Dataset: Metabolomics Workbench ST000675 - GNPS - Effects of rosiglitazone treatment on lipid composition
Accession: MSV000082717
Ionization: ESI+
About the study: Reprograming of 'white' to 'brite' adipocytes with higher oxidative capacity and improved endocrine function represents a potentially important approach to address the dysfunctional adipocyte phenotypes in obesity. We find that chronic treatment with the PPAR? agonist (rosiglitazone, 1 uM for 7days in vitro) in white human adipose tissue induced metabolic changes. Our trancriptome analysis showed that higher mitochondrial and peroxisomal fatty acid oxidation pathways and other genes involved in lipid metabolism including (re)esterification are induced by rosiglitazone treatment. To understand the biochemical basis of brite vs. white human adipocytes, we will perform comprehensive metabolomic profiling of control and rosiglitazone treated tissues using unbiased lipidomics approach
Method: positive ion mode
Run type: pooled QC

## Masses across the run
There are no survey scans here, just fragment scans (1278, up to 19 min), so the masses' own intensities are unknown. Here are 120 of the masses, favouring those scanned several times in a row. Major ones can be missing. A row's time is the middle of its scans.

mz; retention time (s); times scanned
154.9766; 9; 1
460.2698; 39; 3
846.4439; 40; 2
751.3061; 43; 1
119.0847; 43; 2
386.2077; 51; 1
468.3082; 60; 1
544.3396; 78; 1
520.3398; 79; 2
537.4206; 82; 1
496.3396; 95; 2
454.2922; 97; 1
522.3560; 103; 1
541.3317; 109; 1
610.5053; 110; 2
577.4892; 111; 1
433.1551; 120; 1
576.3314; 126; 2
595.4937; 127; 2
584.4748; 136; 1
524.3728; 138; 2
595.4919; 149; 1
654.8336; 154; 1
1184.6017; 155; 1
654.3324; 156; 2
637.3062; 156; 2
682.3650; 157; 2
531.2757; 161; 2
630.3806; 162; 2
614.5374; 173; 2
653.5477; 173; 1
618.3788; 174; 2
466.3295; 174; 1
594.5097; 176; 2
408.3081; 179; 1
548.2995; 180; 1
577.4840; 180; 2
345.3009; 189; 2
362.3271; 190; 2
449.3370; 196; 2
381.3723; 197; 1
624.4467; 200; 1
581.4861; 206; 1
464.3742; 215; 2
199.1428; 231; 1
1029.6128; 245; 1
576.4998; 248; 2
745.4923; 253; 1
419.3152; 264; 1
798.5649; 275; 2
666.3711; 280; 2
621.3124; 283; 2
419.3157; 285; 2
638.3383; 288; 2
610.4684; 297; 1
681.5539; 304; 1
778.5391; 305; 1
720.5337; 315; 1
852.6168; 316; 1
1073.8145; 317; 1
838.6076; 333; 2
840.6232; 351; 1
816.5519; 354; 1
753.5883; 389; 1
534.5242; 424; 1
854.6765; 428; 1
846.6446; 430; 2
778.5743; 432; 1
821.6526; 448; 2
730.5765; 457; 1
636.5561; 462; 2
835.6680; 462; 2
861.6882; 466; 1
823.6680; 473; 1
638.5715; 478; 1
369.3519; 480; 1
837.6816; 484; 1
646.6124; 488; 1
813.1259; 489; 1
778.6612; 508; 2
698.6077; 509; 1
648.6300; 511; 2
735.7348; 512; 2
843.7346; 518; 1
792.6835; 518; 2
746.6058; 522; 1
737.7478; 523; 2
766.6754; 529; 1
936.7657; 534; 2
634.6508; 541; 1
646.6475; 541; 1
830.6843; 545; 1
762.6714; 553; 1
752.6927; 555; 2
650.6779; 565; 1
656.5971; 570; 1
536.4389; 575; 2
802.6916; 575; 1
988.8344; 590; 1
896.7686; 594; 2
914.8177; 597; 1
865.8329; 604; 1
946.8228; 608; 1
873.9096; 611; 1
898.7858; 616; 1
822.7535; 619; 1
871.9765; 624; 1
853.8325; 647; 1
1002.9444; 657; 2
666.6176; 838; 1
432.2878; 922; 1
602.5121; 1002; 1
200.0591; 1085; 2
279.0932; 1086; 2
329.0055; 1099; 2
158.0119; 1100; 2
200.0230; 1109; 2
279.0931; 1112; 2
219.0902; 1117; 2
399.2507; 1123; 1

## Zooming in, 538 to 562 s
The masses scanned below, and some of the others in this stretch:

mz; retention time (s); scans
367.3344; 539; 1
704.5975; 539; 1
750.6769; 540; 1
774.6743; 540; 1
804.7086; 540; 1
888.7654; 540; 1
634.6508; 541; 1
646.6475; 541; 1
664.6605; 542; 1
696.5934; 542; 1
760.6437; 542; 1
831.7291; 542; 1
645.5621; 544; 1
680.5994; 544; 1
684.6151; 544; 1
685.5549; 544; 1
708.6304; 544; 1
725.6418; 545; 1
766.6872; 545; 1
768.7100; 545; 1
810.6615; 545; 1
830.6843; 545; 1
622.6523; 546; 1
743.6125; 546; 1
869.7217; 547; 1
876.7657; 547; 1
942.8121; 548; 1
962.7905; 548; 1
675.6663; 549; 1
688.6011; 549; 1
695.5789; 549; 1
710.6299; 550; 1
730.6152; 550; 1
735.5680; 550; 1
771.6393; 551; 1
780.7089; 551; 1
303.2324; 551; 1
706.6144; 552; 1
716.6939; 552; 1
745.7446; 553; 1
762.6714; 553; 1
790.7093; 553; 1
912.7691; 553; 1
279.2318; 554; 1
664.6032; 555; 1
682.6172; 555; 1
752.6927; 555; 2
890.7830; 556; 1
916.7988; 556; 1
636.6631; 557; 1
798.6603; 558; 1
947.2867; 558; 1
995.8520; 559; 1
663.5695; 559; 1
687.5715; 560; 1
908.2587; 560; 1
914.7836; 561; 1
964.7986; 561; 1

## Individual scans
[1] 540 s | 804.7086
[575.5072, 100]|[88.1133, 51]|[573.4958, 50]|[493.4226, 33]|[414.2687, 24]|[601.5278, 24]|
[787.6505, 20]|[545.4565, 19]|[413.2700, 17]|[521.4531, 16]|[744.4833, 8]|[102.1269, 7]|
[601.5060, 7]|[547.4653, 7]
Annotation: Fragment formulas: 575.5072 C37H67O4+, 545.4565 C35H61O4+, 493.4226 C31H57O4+, 413.2700 C26H37O4+. Ion formula C50H94NO6+; adduct and structure open. Confidence 0.94.

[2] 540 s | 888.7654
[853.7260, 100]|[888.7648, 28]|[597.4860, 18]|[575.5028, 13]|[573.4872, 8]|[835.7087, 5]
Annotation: Assigned ions: 853.7260 C55H97O6+, 575.5028 C37H67O4+. Likely formula C55H98O7 ([M+NH4]+, ion C55H102NO7+). Confidence 0.99.

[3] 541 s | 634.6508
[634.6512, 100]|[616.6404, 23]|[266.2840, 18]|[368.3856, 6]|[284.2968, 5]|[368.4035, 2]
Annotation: Assigned product ions: 616.6404 C42H82NO+, 284.2968 C18H38NO+, 266.2840 C18H36N+. Ion formula C42H84NO2+; adduct and structure open. Confidence 1.00.

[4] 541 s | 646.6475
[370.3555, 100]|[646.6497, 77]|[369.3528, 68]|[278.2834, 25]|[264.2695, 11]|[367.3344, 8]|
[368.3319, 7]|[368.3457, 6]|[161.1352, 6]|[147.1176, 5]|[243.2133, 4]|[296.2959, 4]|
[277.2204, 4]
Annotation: Best ion formula, uncertain: C43H84NO2+. Another ion of the same compound would help confirm this.

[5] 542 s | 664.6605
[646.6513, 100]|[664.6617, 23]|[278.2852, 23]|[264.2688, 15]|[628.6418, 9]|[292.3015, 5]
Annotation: Peaks explained: 646.6513 C43H84NO2+, 628.6418 C43H82NO+, 278.2852 C19H36N+, 264.2688 C18H34N+. Likely formula C43H85NO3 ([M+H]+, ion C43H86NO3+). Confidence 0.99.

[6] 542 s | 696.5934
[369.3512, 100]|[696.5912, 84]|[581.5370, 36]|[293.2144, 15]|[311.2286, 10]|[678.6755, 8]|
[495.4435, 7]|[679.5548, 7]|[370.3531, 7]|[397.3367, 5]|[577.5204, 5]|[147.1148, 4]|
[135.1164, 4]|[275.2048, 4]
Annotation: Peaks explained: 577.5204 C37H69O4+, 495.4435 C31H59O4+, 369.3512 C27H45+, 135.1164 C10H15+. Ion formula C45H78NO4+; adduct and structure open. Confidence 0.96.

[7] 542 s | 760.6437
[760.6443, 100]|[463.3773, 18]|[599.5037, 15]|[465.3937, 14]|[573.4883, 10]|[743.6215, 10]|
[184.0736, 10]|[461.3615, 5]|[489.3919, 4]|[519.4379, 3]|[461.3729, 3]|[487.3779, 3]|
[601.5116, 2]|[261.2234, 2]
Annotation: Fragment formulas: 599.5037 C39H67O4+, 573.4883 C37H65O4+, 465.3937 C29H53O4+, 463.3773 C29H51O4+. Lipid: TG 44:4 (C47H82O6, [M+NH4]+).

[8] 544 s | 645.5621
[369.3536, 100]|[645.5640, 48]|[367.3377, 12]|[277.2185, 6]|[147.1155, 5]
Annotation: Assigned product ions: 369.3536 C27H45+, 367.3377 C27H43+, 277.2185 C18H29O2+. Tentatively the lipid CE 18:4 (C45H72O2, [M+H]+). Confidence 0.60.

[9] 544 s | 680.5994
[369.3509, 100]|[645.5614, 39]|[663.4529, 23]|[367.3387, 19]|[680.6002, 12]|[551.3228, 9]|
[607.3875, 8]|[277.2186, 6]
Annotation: Assigned product ions: 645.5614 C45H73O2+, 369.3509 C27H45+. Likely formula C45H74O3 ([M+NH4]+, ion C45H78NO3+). Confidence 0.98. Class: Steroids and steroid derivatives.

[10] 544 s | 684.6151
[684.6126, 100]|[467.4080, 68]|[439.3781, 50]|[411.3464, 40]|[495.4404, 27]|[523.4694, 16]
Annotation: Assigned product ions: 467.4080 C29H55O4+, 439.3781 C27H51O4+, 411.3464 C25H47O4+. [M+NH4]+ of TG 38:0, C41H78O6 (rule-based lipid annotation).

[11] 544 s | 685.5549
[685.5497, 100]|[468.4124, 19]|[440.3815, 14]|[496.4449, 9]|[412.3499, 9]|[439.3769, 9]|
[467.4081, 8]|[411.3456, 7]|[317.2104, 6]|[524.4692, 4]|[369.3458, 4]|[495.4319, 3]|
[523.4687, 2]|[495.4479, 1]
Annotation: Elutes with scan 9, and the two masses fit one molecule, C45H74O3, as [M+NH4]+ there and [M+Na]+ here. The ion is then C45H74NaO3+.

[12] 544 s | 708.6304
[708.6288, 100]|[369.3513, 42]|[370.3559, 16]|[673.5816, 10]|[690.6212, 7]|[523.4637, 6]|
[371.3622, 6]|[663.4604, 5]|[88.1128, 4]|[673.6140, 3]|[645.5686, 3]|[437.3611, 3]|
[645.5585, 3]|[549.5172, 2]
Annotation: Fragments: 690.6212 C47H80NO2+, 645.5585 C45H73O2+, 369.3513 C27H45+. Likely formula C47H78O3 ([M+NH4]+, ion C47H82NO3+). Confidence 0.75.

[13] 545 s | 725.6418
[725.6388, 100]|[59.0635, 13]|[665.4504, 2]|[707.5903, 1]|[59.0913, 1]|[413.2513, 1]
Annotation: Ion formula C43H85N2O6+; adduct and structure open. Another ion of the same compound would help confirm this.

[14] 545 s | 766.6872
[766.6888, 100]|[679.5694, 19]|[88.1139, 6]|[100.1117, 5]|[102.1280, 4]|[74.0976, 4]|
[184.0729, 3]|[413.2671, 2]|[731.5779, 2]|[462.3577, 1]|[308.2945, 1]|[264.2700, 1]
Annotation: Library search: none. No confident formula. Low-mass fragments fit 102.1280 C6H16N+, 100.1117 C6H14N+, 74.0976 C4H12N+.

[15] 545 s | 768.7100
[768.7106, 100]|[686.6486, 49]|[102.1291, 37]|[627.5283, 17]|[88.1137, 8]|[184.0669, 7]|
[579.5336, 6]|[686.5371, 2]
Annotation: Best ion formula, uncertain: C47H94NO6+. This scan alone may not settle the call. Confidence 0.89.

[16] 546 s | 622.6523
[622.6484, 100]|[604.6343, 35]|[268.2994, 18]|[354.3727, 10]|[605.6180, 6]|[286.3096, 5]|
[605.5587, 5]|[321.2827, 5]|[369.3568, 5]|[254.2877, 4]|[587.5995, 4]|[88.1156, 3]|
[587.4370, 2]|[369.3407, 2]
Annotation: Best ion formula, uncertain: C41H84NO2+. This scan alone may not settle the call.

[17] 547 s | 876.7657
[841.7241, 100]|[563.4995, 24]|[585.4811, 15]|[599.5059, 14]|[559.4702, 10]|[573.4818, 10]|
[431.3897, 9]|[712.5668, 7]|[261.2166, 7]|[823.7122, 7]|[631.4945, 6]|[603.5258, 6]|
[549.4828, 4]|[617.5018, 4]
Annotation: Likely formula C54H98O7 ([M+NH4]+, ion C54H102NO7+). This scan alone may not settle the call. Confidence 0.86.

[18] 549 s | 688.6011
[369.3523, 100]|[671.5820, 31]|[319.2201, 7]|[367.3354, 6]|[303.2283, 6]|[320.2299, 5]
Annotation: Assigned product ions: 671.5820 C47H75O2+, 369.3523 C27H45+. Lipid: CE 20:5 (C47H74O2, [M+NH4]+). The chain is known only by its carbons and double bonds.

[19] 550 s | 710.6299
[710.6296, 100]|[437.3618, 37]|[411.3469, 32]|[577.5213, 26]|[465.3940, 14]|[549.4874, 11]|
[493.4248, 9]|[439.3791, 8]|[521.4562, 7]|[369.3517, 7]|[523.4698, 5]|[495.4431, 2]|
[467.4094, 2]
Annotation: Level 3: TG 40:1 | C43H80O6 | [M+NH4]+. Sum composition; the individual chains are not resolved.

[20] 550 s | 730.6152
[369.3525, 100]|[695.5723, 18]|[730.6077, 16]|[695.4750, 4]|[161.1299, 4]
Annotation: Likely the lipid CE 22:6;O (C49H76O3, [M+NH4]+). Confidence 0.84.

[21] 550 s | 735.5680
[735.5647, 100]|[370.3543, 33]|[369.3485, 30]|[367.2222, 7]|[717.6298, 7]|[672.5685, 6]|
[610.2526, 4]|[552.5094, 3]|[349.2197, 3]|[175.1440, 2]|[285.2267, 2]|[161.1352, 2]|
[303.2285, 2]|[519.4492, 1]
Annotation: Elutes with scan 20, and together they fit one molecule, C49H76O3, as [M+NH4]+ there and [M+Na]+ here. So this ion is probably C49H76NaO3+.

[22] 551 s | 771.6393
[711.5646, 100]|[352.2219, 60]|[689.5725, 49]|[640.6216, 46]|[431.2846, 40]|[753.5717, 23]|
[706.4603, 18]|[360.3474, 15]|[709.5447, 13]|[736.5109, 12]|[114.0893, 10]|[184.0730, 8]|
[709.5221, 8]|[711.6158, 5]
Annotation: Ion formula C51H83N2O3+; adduct and structure open. Another ion of the same compound would help confirm this. Confidence 0.94.

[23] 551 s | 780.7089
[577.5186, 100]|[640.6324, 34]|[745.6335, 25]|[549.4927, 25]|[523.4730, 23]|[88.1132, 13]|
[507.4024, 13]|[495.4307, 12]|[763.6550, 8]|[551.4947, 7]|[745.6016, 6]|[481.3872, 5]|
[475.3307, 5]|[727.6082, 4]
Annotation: Assigned ions: 577.5186 C37H69O4+, 523.4730 C33H63O4+. Best ion formula, uncertain: C48H94NO6+.

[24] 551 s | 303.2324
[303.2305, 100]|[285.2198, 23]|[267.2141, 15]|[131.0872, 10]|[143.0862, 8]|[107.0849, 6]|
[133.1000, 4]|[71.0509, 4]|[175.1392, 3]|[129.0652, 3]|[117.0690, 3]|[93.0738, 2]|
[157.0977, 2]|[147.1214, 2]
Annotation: Ion formula C20H31O2+; adduct and structure open. This scan alone may not settle the call.

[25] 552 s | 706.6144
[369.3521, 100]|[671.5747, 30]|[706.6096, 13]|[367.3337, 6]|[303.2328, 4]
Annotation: Assigned ions: 671.5747 C47H75O2+, 369.3521 C27H45+, 303.2328 C20H31O2+. Lipid CE 20:4;O (C47H76O3, [M+NH4]+); chains and positions are not fixed. Confidence 0.99.

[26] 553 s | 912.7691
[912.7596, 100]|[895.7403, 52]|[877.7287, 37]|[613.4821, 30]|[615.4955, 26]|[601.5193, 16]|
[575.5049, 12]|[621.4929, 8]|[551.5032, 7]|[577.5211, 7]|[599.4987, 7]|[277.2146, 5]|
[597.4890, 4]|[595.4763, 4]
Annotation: Fragments: 895.7403 C57H99O7+, 877.7287 C57H97O6+, 613.4821 C39H65O5+. Best ion formula, uncertain: C57H102NO7+.

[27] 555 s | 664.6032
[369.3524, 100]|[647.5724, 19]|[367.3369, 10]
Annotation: [M+NH4]+ of CE 18:3, C45H74O2 (rule-based lipid annotation). The chain is known only by its carbons and double bonds.

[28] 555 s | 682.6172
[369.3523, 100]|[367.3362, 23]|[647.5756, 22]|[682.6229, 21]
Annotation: Assigned product ions: 647.5756 C45H75O2+, 369.3523 C27H45+, 367.3362 C27H43+. Lipid CE 18:2;O (C45H76O3, [M+NH4]+); chains and positions are not fixed. Confidence 0.96.

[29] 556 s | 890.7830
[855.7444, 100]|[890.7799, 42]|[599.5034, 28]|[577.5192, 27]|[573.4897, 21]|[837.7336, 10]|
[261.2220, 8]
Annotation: Assigned ions: 855.7444 C55H99O6+, 577.5192 C37H69O4+, 573.4897 C37H65O4+. Likely formula C55H100O7 ([M+NH4]+, ion C55H104NO7+). Confidence 0.99.

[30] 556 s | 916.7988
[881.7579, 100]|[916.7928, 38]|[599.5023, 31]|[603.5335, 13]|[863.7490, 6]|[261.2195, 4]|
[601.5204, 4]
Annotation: Best ion formula, uncertain: C57H106NO7+.

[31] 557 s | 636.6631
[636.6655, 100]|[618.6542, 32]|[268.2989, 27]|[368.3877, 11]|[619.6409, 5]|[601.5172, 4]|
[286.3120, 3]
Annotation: Peaks explained: 619.6409 C42H83O2+, 618.6542 C42H84NO+, 368.3877 C24H50NO+, 286.3120 C18H40NO+, 268.2989 C18H38N+. Tentatively N-[(2S,3R)-3-hydroxyoctadecan-2-yl]tetracosanamide, CCCCCCCCCCCCCCCCCCCCCCCC(=O)NC(C)C(O)CCCCCCCCCCCCCCC or a related isomer (C42H85NO2, [M+H]+). Confidence 0.53.

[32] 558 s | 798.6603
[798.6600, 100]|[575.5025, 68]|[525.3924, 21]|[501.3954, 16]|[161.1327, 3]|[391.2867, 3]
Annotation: Fragment formulas: 575.5025 C37H67O4+, 525.3924 C34H53O4+, 501.3954 C32H53O4+, 161.1327 C12H17+. Best ion formula, uncertain: C50H88NO6+.

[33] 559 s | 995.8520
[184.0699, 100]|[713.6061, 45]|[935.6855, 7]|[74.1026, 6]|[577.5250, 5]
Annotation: Best ion formula, uncertain: C59H116N2O7P+.

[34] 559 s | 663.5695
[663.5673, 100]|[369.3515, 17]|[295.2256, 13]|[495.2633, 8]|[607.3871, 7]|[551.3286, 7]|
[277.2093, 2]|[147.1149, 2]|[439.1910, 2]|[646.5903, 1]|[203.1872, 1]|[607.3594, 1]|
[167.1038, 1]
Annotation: Fragments: 369.3515 C27H45+, 295.2256 C18H31O3+. Likely formula C45H74O3 ([M+H]+, ion C45H75O3+). Confidence 0.95.

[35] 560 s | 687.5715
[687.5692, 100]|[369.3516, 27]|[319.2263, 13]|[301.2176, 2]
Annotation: Elutes with scan 28, and the two masses fit one molecule, C45H76O3, as [M+NH4]+ there and [M+Na]+ here. From this scan alone: Best ion formula, uncertain: C47H75O3+. Another ion of the same compound would help confirm this. Confidence 0.77.

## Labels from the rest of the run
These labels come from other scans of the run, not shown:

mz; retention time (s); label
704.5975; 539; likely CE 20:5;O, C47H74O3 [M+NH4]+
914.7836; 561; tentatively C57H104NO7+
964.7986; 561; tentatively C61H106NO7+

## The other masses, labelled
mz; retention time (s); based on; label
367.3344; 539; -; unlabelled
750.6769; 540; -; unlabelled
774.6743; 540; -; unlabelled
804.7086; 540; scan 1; C50H94NO6+
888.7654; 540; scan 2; probably C55H98O7 [M+NH4]+
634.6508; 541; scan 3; C42H84NO2+
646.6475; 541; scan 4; tentatively C43H84NO2+
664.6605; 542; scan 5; probably C43H85NO3 [M+H]+
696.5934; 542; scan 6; C45H78NO4+
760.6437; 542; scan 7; TG 44:4, C47H82O6 [M+NH4]+
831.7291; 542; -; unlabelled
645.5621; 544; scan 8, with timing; tentatively CE 18:4, C45H72O2 [M+H]+, though it may just be [M+H-H2O]+ of the molecule that gives 680.5994 (C45H74O3)
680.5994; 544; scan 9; probably C45H74O3 [M+NH4]+
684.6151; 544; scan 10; TG 38:0, C41H78O6 [M+NH4]+
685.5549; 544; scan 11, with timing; probably [M+Na]+ of the molecule that gives 680.5994 (C45H74O3)
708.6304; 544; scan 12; probably C47H78O3 [M+NH4]+
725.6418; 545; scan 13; probably C43H85N2O6+
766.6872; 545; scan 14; unlabelled
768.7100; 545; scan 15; tentatively C47H94NO6+
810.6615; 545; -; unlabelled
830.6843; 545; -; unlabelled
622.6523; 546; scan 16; tentatively C41H84NO2+
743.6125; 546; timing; probably [M+H]+ of the molecule that gives 760.6437 (TG 44:4)
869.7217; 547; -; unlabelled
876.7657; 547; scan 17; probably C54H98O7 [M+NH4]+
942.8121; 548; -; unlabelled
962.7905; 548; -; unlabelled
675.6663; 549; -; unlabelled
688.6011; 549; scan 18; CE 20:5, C47H74O2 [M+NH4]+
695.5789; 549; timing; probably [M+H-H2O]+ of the molecule that gives 730.6152 (likely CE 22:6;O)
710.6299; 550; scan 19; TG 40:1, C43H80O6 [M+NH4]+
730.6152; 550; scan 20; likely CE 22:6;O, C49H76O3 [M+NH4]+
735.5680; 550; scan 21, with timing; probably [M+Na]+ of the molecule that gives 730.6152 (likely CE 22:6;O)
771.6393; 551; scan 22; probably C51H83N2O3+
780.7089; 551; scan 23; tentatively C48H94NO6+
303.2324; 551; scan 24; probably C20H31O2+
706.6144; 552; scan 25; CE 20:4;O, C47H76O3 [M+NH4]+
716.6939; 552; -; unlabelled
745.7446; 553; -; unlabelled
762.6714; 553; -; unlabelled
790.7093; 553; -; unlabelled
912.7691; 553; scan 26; tentatively C57H102NO7+
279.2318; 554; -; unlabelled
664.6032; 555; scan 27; CE 18:3, C45H74O2 [M+NH4]+
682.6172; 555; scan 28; CE 18:2;O, C45H76O3 [M+NH4]+
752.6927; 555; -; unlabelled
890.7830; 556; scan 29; probably C55H100O7 [M+NH4]+
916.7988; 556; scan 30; tentatively C57H106NO7+
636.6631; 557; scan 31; tentatively N-[(2S,3R)-3-hydroxyoctadecan-2-yl]tetracosanamide or an isomer, C42H85NO2 [M+H]+
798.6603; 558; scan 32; tentatively C50H88NO6+
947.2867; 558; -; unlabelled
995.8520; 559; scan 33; tentatively C59H116N2O7P+
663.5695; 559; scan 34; probably C45H74O3 [M+H]+
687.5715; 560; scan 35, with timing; tentatively C47H75O3+, though it may just be [M+Na]+ of the molecule that gives 682.6172 (CE 18:2;O)
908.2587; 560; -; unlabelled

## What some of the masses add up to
- At 542 s, 2 masses probably come from one molecule, TG 44:4 (C47H82O6): 760.6437 [M+NH4]+ and 743.6125 [M+H]+.
- At 544 s, 2 masses probably come from one molecule, C45H74O3: 680.5994 [M+NH4]+ and 685.5549 [M+Na]+.
- At 550 s, 3 masses probably come from one molecule, likely CE 22:6;O (C49H76O3): 730.6152 [M+NH4]+, 735.5680 [M+Na]+ and 695.5789 [M+H-H2O]+.